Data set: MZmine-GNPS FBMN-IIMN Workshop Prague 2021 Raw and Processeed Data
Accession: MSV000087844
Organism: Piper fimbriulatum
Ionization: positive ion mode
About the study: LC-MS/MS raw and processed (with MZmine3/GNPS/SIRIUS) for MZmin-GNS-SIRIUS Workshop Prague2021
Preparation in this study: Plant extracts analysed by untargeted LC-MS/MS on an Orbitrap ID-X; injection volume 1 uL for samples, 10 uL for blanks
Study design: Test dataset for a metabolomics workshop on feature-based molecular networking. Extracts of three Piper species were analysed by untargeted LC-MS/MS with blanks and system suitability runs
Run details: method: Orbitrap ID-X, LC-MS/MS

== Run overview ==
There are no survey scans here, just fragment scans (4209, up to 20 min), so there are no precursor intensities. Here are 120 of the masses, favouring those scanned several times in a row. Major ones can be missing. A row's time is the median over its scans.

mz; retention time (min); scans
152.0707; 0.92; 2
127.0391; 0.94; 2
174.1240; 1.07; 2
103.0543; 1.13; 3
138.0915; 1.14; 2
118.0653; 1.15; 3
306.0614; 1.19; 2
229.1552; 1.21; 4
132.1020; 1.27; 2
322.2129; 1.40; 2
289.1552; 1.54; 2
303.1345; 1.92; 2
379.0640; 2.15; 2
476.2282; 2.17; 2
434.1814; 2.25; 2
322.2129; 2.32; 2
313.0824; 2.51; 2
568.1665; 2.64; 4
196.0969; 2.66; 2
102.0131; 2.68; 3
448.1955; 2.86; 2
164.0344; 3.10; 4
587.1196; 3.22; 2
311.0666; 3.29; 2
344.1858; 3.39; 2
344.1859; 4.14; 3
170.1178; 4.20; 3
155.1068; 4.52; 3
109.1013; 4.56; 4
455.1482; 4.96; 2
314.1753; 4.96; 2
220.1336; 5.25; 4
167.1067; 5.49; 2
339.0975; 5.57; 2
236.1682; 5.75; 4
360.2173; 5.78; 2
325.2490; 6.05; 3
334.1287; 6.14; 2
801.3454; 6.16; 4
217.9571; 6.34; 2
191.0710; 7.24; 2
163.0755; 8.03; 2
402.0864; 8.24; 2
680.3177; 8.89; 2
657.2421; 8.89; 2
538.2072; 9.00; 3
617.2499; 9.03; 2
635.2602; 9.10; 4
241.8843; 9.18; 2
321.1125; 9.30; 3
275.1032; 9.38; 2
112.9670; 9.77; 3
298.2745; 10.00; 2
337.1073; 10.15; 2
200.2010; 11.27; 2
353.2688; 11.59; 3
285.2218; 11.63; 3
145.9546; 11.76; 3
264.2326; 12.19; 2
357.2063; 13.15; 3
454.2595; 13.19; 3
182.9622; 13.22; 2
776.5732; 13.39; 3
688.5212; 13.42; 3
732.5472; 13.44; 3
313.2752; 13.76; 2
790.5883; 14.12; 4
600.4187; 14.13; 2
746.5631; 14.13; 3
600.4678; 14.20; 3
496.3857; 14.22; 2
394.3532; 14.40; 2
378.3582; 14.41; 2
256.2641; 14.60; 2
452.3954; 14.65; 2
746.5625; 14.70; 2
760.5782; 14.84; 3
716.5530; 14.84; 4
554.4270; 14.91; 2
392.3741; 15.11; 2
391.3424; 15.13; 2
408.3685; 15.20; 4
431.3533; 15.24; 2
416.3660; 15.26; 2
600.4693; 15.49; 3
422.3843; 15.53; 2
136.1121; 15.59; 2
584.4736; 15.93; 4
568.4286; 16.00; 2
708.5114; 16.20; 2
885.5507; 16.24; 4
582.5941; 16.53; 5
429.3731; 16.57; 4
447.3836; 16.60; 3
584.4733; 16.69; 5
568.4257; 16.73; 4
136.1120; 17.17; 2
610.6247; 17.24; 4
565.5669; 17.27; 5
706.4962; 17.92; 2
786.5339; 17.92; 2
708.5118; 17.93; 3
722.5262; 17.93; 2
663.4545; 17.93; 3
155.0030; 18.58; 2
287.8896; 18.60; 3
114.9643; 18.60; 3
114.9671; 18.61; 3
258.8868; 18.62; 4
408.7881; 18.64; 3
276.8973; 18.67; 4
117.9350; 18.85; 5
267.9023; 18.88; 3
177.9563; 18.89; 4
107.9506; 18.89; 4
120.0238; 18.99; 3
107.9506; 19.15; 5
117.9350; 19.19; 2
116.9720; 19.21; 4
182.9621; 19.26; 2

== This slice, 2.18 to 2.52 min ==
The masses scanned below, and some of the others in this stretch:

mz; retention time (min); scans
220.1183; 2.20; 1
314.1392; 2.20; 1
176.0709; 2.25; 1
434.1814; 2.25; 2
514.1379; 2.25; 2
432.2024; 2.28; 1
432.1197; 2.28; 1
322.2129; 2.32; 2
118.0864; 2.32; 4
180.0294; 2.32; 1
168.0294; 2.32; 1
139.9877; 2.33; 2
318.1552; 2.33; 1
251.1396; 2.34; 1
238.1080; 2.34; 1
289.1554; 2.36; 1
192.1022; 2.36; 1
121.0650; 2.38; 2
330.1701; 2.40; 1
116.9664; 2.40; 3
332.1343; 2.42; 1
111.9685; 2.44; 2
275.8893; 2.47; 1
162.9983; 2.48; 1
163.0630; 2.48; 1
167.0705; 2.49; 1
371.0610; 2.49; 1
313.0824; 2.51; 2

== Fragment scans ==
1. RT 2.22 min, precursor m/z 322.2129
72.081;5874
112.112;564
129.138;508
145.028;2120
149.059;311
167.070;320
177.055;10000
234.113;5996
Likely formula C17H27N3O3 ([M+H]+, ion C17H28N3O3+). (p = 0.97).
Fragment ions:
72.081 C4H10N+
112.112 C7H14N+
129.138 C7H17N2+
145.028 C9H5O2+
177.055 C10H9O3+
234.113 C13H16NO3+ (C4H12N2 lost)
Candidates for C17H27N3O3 [M+H]+, with the chance of each:
COc1cc(C=CC(=O)NCCCNCCCCN)ccc1O (in silico): 0.18
COc1cc(C=CC(=O)NCCCCNCCCN)ccc1O: 0.16
something else: 0.66

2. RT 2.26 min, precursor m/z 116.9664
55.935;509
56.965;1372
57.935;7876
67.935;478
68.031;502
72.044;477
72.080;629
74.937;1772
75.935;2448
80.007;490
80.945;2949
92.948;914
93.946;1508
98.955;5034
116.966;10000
Reads as inorganic or metal-containing ion. (p = 0.80)

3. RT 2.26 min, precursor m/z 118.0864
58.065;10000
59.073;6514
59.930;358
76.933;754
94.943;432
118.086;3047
The ion is C5H12NO2+. (p = 1.00). Class: Carboxylic acids and derivatives.
Fragment ions:
58.065 C3H8N+ (C2H4O2 lost)
118.086 C5H12NO2+ precursor

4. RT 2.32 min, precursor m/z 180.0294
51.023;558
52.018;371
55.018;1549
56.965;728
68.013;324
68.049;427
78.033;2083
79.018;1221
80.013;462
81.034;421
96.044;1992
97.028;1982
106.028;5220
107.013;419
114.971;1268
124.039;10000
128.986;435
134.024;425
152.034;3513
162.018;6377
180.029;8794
Likely formula C8H5NO4 ([M+H]+, ion C8H6NO4+). (p = 0.79).
Fragment ions:
51.023 C4H3+
55.018 C3H3O+
78.033 C5H4N+
79.018 C5H3O+
80.013 C4H2NO+
81.034 C5H5O+ (C3HNO3 lost)
96.044 C5H6NO+ (C3O3 lost)
97.028 C5H5O2+ (C3HNO2 lost)
106.028 C6H4NO+ (C2H2O3 lost)
124.039 C6H6NO2+ (C2O2 lost)
134.024 C7H4NO2+ (CH2O2 lost)
152.034 C7H6NO3+ (CO lost)
180.029 C8H6NO4+ precursor
Candidates for C8H5NO4 [M+H]+, with the chance of each:
4,5-dihydroxy-1H-indole-2,3-dione, O=C1Nc2ccc(O)c(O)c2C1=O: 0.07
5,7-dihydroxy-1H-indole-2,3-dione, O=C1Nc2c(O)cc(O)cc2C1=O: 0.04
something else: 0.89

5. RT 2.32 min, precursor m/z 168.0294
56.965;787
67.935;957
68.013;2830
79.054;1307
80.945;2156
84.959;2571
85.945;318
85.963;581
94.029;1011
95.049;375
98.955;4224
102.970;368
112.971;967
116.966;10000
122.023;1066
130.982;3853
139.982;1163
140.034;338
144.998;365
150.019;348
Tentative composition C7H6NO4+. This spectrum alone may not be enough to confirm it. Much of the strong signal is not assigned to this ion.

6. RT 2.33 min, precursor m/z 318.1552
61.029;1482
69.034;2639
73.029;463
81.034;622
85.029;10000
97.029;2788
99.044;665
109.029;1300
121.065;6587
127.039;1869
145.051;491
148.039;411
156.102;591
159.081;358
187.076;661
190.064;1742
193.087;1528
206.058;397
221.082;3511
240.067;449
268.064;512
Tentatively Salidroside, OCC1OC(OCCc2ccc(O)cc2)C(O)C(O)C1O or a related isomer (C14H20O7, [M+NH4]+). (p = 0.64).
Fragment ions:
61.029 C2H5O2+
69.034 C4H5O+
73.029 C3H5O2+
81.034 C5H5O+
85.029 C4H5O2+
97.029 C5H5O2+
99.044 C5H7O2+
109.029 C6H5O2+
121.065 C8H9O+
127.039 C6H7O3+
156.102 C8H14NO2+
187.076 C12H11O2+
Candidates for C14H20O7 [M+NH4]+, with the chance of each:
Salidroside, OCC1OC(OCCc2ccc(O)cc2)C(O)C(O)C1O: 0.25
OCCc1ccc(OC2OC(CO)C(O)C(O)C2O)cc1: 0.07
OCC1OC(OCCc2cccc(O)c2)C(O)C(O)C1O: 0.03
something else: 0.65

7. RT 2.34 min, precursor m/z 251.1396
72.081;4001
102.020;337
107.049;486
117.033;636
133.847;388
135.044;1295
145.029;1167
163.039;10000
[M+H]+ of C13H18N2O3; best candidate, uncertain: Caffeoyl putrescin, NCCCCNC(=O)C=Cc1ccc(O)c(O)c1. (p = 0.68). Class: Cinnamic acids and derivatives.
Fragment ions:
72.081 C4H10N+
107.049 C7H7O+
117.033 C8H5O+
135.044 C8H7O2+
163.039 C9H7O3+ (C4H12N2 lost)
Candidates for C13H18N2O3 [M+H]+, with the chance of each:
Caffeoyl putrescin, NCCCCNC(=O)C=Cc1ccc(O)c(O)c1: 0.68
something else: 0.32

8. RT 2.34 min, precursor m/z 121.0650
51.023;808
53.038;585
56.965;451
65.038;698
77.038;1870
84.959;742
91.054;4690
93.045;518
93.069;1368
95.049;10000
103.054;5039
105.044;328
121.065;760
The ion is C8H9O+. (p = 1.00).
Fragment ions:
51.023 C4H3+ (C4H6O lost)
53.038 C4H5+ (C4H4O lost)
65.038 C5H5+ (C3H4O lost)
77.038 C6H5+ (C2H4O lost)
91.054 C7H7+ (CH2O lost)
93.069 C7H9+ (CO lost)
95.049 C6H7O+ (C2H2 lost)
103.054 C8H7+ (H2O lost)
121.065 C8H9O+ precursor

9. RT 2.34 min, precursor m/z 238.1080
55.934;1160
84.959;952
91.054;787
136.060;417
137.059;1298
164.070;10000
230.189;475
Likely formula C12H15NO4 ([M+H]+, ion C12H16NO4+). (p = 0.71).
Fragment ions:
91.054 C7H7+
136.060 C4H10NO4+
137.059 C8H9O2+
164.070 C9H10NO2+ (C3H6O2 lost)

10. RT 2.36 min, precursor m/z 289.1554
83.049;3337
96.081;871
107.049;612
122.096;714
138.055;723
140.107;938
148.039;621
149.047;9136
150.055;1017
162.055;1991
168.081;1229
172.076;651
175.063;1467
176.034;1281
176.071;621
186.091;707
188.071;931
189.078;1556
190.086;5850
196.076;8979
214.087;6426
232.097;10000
Likely formula C16H20N2O3 ([M+H]+, ion C16H21N2O3+). (p = 0.96).
Fragment ions:
83.049 C5H7O+
96.081 C6H10N+
107.049 C7H7O+
122.096 C8H12N+
138.055 C7H8NO2+
140.107 C8H14NO+
148.039 C8H6NO2+
149.047 C8H7NO2+•
150.055 C8H8NO2+
162.055 C9H8NO2+
168.081 C12H10N+
172.076 C11H10NO+
175.063 C10H9NO2+•
176.034 C9H6NO3+
176.071 C10H10NO2+
186.091 C12H12NO+
188.071 C11H10NO2+
189.078 C11H11NO2+•
190.086 C11H12NO2+ (C5H9NO lost)
196.076 C13H10NO+
214.087 C13H12NO2+ (C3H9NO lost)
232.097 C13H14NO3+ (C3H7N lost)

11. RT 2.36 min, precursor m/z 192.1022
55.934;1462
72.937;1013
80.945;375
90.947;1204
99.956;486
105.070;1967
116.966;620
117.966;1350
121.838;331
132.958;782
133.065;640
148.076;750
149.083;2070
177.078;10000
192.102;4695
The ion is C11H14NO2+. (p = 0.99).
Fragment ions:
105.070 C8H9+ (C3H5NO2 lost)
133.065 C9H9O+ (C2H5NO lost)
148.076 C9H10NO+ (C2H4O lost)
149.083 C9H11NO+•
177.078 C10H11NO2+•
192.102 C11H14NO2+ precursor

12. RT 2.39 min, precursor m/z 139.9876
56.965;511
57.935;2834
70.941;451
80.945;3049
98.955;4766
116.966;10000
Reads as inorganic or metal-containing ion. (p = 0.80)

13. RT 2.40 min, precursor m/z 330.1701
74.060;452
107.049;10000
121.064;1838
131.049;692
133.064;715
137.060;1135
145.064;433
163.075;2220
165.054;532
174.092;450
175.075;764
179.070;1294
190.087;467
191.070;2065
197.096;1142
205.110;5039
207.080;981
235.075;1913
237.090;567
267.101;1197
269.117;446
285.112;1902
The ion is C19H24NO4+. (p = 0.97).
Fragment ions:
74.060 C3H8NO+
107.049 C7H7O+
121.064 C8H9O+
131.049 C9H7O+
133.064 C9H9O+
137.060 C8H9O2+
145.064 C10H9O+
163.075 C10H11O2+
165.054 C9H9O3+
174.092 C11H12NO+
175.075 C11H11O2+
179.070 C10H11O3+
190.087 C11H12NO2+
191.070 C11H11O3+
197.096 C14H13O+
205.110 C12H15NO2+•
235.075 C16H11O2+
237.090 C16H13O2+
267.101 C17H15O3+
269.117 C17H17O3+ (C2H7NO lost)
285.112 C17H17O4+ (C2H7N lost)

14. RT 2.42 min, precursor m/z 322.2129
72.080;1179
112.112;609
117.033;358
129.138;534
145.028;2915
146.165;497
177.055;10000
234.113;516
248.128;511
Likely formula C17H27N3O3 ([M+H]+, ion C17H28N3O3+). (p = 0.99).
Fragment ions:
72.080 C4H10N+
112.112 C7H14N+
129.138 C7H17N2+
145.028 C9H5O2+
146.165 C7H20N3+
177.055 C10H9O3+
234.113 C13H16NO3+ (C4H12N2 lost)
248.128 C14H18NO3+ (C3H10N2 lost)

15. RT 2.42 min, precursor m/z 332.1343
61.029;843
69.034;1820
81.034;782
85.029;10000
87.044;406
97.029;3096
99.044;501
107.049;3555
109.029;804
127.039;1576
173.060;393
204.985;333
Likely formula C14H18O8 ([M+NH4]+, ion C14H22NO8+). (p = 0.97).
Fragment ions:
61.029 C2H5O2+
69.034 C4H5O+
81.034 C5H5O+
85.029 C4H5O2+
87.044 C4H7O2+
97.029 C5H5O2+
99.044 C5H7O2+
107.049 C7H7O+
109.029 C6H5O2+
127.039 C6H7O3+
Candidates for C14H18O8 [M+NH4]+, with the chance of each:
O=C(O)Cc1ccc(OC2OC(CO)C(O)C(O)C2O)cc1: 0.14
2-Hydroxyphenylacetic acid O-b-glucoside, O=C(O)Cc1ccccc1OC1OC(CO)C(O)C(O)C1O: 0.03
something else: 0.83

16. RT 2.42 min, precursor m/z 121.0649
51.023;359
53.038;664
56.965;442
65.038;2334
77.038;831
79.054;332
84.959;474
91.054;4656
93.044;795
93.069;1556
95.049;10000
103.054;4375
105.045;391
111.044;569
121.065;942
The ion is C8H9O+. (p = 1.00).
Fragment ions:
53.038 C4H5+ (C4H4O lost)
65.038 C5H5+ (C3H4O lost)
77.038 C6H5+ (C2H4O lost)
91.054 C7H7+ (CH2O lost)
93.069 C7H9+ (CO lost)
95.049 C6H7O+ (C2H2 lost)
103.054 C8H7+ (H2O lost)
121.065 C8H9O+ precursor

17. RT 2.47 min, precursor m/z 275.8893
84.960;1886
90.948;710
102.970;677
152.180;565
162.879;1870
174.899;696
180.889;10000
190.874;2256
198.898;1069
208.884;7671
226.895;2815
Reads as inorganic or metal-containing ion. (p = 0.80)

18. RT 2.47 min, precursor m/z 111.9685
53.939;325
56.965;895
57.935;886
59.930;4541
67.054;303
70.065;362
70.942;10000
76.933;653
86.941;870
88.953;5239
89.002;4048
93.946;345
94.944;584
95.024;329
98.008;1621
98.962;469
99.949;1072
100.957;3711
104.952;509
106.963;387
Reads as inorganic or metal-containing ion. (p = 0.80)

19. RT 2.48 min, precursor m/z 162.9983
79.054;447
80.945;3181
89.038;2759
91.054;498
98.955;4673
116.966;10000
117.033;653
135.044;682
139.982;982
Reads as inorganic or metal-containing ion. A better scan would help confirm this. (p = 0.78)

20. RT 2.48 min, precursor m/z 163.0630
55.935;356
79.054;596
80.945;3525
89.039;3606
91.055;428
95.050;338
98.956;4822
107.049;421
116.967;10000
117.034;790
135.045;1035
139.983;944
Small ions: 89.039 C7H5+.

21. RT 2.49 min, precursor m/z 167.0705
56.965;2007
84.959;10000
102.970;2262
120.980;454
Tentative composition C9H11O3+. Possibly formed in the source. Much of the strong signal is not assigned to this ion.

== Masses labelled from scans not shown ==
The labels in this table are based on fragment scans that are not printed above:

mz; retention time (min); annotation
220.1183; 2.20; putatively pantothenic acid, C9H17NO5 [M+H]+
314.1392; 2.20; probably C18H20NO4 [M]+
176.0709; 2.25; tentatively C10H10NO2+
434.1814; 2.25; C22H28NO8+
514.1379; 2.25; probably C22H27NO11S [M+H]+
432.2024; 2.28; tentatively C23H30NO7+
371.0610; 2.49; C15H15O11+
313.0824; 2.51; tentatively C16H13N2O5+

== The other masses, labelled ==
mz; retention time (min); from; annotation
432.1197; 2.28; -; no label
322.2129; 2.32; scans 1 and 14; probably C17H27N3O3 [M+H]+
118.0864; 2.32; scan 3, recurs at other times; C5H12NO2+ (perhaps background, or a peak's tail)
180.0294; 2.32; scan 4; probably C8H5NO4 [M+H]+
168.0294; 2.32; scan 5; tentatively C7H6NO4+ (the spectrum may be mixed)
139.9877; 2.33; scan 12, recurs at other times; probably an inorganic or metal-containing ion (perhaps background, or a peak's tail)
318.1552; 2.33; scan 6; tentatively Salidroside or an isomer, C14H20O7 [M+NH4]+
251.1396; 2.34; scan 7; tentatively Caffeoyl putrescin, C13H18N2O3 [M+H]+
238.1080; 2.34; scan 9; probably C12H15NO4 [M+H]+
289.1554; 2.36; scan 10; probably C16H20N2O3 [M+H]+
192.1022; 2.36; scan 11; C11H14NO2+
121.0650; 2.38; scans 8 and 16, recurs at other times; C8H9O+ (perhaps background, or a peak's tail)
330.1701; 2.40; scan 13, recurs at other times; C19H24NO4+ (perhaps background, or a peak's tail)
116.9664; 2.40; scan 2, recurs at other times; probably an inorganic or metal-containing ion (perhaps background, or a peak's tail)
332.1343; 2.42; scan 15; probably C14H18O8 [M+NH4]+
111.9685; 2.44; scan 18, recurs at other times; probably an inorganic or metal-containing ion (perhaps background, or a peak's tail)
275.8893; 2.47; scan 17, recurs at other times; probably an inorganic or metal-containing ion (perhaps background, or a peak's tail)
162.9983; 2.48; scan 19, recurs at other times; probably an inorganic or metal-containing ion (perhaps background, or a peak's tail)
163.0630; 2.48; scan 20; no label
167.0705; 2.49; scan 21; tentatively C9H11O3+ (the spectrum may be mixed)